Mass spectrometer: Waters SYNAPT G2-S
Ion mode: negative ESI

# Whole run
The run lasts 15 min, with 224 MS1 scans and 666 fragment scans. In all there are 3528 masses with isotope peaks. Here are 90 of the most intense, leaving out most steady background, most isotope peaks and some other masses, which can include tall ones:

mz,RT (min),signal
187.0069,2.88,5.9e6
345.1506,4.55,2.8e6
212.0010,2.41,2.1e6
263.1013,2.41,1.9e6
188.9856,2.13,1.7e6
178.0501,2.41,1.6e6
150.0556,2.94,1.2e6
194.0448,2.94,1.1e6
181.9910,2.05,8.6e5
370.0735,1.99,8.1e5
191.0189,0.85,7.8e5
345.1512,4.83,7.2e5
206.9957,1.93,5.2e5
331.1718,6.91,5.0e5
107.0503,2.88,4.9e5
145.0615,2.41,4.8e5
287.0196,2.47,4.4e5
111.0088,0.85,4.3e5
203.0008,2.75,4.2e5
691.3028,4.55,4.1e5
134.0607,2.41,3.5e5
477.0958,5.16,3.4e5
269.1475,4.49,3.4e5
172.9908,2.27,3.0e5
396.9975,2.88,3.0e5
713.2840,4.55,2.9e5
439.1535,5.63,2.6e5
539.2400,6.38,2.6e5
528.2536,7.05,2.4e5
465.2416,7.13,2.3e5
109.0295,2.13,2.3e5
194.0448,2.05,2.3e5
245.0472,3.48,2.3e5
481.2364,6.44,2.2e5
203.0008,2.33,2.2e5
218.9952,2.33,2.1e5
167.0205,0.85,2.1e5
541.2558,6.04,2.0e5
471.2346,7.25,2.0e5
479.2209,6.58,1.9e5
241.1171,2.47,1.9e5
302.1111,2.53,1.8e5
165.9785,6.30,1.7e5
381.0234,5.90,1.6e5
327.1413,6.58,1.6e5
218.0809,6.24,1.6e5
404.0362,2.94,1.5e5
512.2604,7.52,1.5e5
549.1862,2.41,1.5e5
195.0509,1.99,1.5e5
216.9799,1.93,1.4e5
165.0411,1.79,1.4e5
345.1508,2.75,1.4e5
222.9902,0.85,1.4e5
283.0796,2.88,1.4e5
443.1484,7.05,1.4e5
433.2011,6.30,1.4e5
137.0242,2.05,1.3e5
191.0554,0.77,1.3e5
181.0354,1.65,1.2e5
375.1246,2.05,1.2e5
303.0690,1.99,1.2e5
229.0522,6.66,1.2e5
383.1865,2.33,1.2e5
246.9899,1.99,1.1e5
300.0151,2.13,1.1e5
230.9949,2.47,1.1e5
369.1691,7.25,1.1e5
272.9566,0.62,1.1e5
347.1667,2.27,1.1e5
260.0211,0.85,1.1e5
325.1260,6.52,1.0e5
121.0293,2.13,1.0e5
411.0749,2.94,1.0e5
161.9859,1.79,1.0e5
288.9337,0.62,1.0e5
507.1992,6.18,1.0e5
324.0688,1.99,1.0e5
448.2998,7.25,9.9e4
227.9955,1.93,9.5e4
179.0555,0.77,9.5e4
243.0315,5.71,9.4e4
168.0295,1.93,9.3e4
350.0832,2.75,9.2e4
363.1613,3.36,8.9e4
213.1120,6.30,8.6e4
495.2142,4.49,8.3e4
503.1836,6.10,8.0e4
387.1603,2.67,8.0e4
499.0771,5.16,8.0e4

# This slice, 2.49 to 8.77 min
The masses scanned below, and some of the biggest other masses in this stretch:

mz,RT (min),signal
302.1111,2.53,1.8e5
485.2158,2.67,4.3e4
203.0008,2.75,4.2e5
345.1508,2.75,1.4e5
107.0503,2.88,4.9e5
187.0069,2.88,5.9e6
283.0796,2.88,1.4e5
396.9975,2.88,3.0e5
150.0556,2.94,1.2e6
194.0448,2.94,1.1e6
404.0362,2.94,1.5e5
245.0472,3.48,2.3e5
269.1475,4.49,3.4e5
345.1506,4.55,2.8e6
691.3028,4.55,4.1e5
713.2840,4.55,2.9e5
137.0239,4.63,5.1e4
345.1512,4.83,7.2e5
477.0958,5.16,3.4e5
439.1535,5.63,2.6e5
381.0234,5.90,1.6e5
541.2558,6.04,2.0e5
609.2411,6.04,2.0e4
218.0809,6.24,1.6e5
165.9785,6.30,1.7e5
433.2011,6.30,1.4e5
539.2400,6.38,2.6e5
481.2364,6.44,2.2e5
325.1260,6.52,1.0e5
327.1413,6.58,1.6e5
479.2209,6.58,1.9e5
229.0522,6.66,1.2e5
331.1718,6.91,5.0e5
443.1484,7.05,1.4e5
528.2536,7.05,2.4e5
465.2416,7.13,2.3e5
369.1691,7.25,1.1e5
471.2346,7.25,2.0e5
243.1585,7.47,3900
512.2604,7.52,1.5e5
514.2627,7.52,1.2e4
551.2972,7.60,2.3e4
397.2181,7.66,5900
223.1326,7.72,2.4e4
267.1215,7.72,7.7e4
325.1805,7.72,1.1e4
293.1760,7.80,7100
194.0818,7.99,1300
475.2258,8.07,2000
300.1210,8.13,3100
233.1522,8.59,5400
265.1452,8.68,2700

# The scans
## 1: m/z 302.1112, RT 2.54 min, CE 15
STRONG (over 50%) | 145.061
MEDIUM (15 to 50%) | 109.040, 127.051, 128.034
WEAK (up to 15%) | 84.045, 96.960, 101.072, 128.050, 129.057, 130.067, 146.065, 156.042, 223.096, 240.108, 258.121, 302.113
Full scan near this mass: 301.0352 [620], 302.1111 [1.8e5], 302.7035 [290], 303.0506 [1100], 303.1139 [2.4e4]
C15H16N3O4-; most likely C15H17N3O4 as [M-H]-. No structure assigned. Estimated probability 0.96. Likely class: Carboxylic acids and derivatives.
Structure candidates for C15H17N3O4 [M-H]-, most likely first:
- NC(=O)CCC(NC(=O)Cc1cc2ccccc2[nH]1)C(=O)O (52%)
- indol-3-ylacetylglutamine, NC(=O)CCC(NC(=O)Cc1c[nH]c2ccccc12)C(=O)O (14%)
- other (34%)
Peaks:
- 84.045 = C4H6NO-
- 109.040 = C5H5N2O-
- 127.051 = C5H7N2O2-
- 128.034 = C5H6NO3-
- 128.050 = C9H6N-
- 130.067 = C9H8N-
- 145.061 = C5H9N2O3-
- 156.042 = C5H6N3O3-
- 302.113 = C15H16N3O4- (precursor)

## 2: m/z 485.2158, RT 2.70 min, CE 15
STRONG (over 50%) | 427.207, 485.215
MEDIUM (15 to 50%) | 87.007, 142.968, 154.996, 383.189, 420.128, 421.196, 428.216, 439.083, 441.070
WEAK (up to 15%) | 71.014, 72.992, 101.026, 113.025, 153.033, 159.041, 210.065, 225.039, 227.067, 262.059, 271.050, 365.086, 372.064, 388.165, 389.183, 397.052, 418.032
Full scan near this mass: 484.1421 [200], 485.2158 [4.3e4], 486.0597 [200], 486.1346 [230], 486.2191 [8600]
Unassigned.

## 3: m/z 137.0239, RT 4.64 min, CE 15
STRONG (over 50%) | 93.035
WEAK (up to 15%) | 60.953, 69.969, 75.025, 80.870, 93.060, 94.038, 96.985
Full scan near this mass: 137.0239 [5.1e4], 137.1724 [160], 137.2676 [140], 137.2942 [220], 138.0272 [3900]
C7H5O3-; most likely C7H6O3 as [M-H]-. No structure assigned. Estimated probability 0.99.
Peaks:
- 93.035 = C6H5O-

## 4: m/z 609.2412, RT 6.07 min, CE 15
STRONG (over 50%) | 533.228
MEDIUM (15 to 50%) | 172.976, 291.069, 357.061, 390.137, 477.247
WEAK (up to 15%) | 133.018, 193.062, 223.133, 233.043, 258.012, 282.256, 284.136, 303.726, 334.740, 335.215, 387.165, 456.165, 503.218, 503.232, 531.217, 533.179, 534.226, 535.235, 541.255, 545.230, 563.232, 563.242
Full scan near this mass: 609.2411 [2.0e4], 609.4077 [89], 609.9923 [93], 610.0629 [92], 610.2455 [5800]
Precursor ion composition C33H35F2N2O7-; no structure assigned.
Peaks:
- 223.133 = C13H19O3-
- 533.179 = C31H27F2O6-
- 534.226 = C31H33FNO6-
- 563.242 = C32H33F2N2O5-

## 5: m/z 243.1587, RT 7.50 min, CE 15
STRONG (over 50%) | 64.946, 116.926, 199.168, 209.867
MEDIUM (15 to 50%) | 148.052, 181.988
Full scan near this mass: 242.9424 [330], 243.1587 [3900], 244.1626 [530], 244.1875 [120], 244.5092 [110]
Best ion formula, uncertain: C13H23O4-. This scan alone may not settle the call. Much of the strong signal is not assigned to this ion.

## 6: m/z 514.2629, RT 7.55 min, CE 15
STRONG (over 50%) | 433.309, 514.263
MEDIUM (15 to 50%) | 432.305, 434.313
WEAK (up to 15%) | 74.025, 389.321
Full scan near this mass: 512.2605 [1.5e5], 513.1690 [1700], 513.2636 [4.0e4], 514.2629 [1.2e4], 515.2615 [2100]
Best ion formula, uncertain: C26H42NO7S-. What was isolated is the M+2 isotope of that ion.

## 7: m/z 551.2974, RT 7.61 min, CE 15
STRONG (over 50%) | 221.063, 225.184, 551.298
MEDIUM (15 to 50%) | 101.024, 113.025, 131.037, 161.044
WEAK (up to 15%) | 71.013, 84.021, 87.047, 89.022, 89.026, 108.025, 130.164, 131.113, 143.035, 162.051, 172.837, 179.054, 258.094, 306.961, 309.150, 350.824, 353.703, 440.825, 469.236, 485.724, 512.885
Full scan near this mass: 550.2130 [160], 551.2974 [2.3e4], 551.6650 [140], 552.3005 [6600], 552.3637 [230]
No confident match or formula.

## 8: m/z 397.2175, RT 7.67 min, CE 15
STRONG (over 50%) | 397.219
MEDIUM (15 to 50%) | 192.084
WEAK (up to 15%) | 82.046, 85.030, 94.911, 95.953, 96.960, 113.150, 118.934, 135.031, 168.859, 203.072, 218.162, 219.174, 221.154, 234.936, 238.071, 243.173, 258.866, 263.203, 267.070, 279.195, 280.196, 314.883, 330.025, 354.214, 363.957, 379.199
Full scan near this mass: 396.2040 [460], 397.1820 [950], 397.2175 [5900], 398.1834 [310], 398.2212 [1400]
Neutral losses: HNCO to 354.214. Tentative formulas, best first: C20H33N2O4S- 0.09.

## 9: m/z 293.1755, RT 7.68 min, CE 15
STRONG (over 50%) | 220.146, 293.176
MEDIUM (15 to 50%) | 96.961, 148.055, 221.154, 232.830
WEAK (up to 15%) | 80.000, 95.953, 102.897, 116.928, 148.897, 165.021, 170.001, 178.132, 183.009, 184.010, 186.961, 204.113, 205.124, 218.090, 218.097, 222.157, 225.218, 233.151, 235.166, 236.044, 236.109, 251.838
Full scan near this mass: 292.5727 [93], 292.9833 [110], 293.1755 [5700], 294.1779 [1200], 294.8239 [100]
Composition C17H25O4-; not identified further.

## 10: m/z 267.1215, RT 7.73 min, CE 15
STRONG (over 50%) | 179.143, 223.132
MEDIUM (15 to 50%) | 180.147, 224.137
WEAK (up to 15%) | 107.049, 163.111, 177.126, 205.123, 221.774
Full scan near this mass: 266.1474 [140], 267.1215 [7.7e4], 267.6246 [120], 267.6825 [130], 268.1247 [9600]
C14H19O5-; most likely C14H20O5 as [M-H]-. No structure assigned. This scan alone may not settle the call. Estimated probability 0.83.
Structure candidates for C14H20O5 [M-H]-, most likely first:
- CCCCCc1oc(CCC(=O)O)c(C(=O)O)c1C (31%)
- 2-(1-carboxyethyl)-4-methyl-5-pentylfuran-3-carboxylic acid, CCCCCc1oc(C(C)C(=O)O)c(C(=O)O)c1C (3%)
- other (66%)
Peaks:
- 179.143 = C12H19O-
- 223.132 = C13H19O3-

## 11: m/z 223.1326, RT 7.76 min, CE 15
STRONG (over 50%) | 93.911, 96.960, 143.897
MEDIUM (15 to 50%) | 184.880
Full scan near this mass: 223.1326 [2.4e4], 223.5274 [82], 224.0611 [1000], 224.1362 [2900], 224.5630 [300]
Elutes with scan 10, which has this ion among its fragments, so it may be a piece broken off in the ion source. Going by this scan only: Composition C13H19O3-; not identified further. This scan alone may not settle the call. Much of the strong signal is not assigned to this ion.

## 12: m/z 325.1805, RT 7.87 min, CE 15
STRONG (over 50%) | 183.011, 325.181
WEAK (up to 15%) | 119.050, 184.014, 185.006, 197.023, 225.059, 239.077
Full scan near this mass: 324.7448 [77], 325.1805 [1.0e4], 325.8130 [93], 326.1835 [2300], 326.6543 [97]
Probably not a sample metabolite as such: iron adduct ion, FeC12H33N2O4-. Estimated probability 0.54.

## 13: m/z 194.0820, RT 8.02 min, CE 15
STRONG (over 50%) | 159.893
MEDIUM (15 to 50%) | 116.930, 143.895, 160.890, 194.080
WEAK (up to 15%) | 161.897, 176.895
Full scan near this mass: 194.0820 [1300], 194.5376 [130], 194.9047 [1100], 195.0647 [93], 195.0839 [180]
Composition C10H12NO3-; not identified further. This scan alone may not settle the call. Much of the strong signal is not assigned to this ion.

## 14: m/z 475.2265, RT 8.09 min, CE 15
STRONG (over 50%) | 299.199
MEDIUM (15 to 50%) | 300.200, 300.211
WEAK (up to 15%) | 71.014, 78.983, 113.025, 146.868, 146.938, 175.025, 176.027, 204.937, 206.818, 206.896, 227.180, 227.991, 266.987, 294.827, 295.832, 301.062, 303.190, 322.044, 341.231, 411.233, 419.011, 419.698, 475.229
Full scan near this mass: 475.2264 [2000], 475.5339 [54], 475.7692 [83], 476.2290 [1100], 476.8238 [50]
Unassigned.

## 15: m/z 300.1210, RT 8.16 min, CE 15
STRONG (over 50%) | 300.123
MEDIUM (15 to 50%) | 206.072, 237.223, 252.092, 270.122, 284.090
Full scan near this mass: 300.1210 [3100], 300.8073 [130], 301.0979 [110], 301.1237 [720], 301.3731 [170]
Best ion formula, uncertain: C17H18NO4-. This scan alone may not settle the call.

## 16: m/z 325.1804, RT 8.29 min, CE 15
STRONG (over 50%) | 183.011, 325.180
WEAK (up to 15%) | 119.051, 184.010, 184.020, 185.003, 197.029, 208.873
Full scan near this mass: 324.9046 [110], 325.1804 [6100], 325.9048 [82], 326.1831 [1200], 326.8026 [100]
Probably not a sample metabolite as such: iron adduct ion, FeC12H33N2O4-. Estimated probability 0.54.

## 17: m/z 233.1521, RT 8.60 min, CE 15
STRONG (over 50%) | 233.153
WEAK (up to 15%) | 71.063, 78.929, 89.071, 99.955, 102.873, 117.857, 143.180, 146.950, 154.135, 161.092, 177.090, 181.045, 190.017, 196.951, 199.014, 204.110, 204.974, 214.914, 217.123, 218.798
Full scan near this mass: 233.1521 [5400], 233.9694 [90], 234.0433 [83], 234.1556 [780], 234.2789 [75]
Neutral losses: C4H8 to 177.090.

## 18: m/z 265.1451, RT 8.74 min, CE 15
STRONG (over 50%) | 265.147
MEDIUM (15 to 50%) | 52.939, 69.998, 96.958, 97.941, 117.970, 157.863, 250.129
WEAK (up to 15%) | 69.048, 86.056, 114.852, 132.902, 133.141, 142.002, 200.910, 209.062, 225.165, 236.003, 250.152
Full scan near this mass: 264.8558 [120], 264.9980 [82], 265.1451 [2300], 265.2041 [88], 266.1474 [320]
Composition C15H21O4-; not identified further. This scan alone may not settle the call. Much of the strong signal is not assigned to this ion.

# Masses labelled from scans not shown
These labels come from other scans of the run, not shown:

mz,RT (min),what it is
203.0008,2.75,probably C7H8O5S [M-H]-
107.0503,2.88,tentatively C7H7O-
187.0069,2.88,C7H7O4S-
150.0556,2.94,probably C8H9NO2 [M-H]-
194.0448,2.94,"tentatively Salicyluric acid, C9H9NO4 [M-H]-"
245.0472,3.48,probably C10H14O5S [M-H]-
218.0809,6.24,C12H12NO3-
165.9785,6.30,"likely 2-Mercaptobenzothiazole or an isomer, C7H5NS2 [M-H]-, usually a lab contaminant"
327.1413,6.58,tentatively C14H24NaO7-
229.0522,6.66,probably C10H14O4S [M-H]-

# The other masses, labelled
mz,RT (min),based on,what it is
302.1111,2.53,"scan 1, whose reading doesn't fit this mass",not assigned
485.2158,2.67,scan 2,not assigned
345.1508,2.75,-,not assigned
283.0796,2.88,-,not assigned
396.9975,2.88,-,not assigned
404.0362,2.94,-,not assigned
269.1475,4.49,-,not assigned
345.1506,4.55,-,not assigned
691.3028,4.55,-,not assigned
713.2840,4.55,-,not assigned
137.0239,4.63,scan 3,probably C7H6O3 [M-H]-
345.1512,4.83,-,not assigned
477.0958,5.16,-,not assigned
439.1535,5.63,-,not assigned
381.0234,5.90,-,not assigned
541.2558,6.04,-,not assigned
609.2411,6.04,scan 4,C33H35F2N2O7-
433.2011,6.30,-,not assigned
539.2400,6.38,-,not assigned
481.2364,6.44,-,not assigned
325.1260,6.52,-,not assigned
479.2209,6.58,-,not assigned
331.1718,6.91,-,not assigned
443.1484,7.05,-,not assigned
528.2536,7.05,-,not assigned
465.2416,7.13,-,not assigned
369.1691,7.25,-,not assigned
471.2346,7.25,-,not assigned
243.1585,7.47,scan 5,tentatively C13H23O4- (the spectrum may be mixed)
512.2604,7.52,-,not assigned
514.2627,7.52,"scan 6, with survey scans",probably an isotope peak of 512.2604
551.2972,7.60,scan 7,not assigned
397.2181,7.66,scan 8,not assigned
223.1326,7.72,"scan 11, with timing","C13H19O3-, probably an in-source fragment of the molecule that gives 267.1215 (C14H20O5)"
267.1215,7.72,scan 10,probably C14H20O5 [M-H]-
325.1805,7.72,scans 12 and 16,probably an iron adduct ion
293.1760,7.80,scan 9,probably C17H25O4-
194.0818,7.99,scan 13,probably C10H12NO3- (the spectrum may be mixed)
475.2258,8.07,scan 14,not assigned
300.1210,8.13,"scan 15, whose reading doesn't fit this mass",not assigned
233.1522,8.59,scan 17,not assigned
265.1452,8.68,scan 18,probably C15H21O4- (the spectrum may be mixed)

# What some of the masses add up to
- At 7.72 min, 2 masses probably come from one molecule, C14H20O5: 267.1215 [M-H]- and 223.1326 fragment.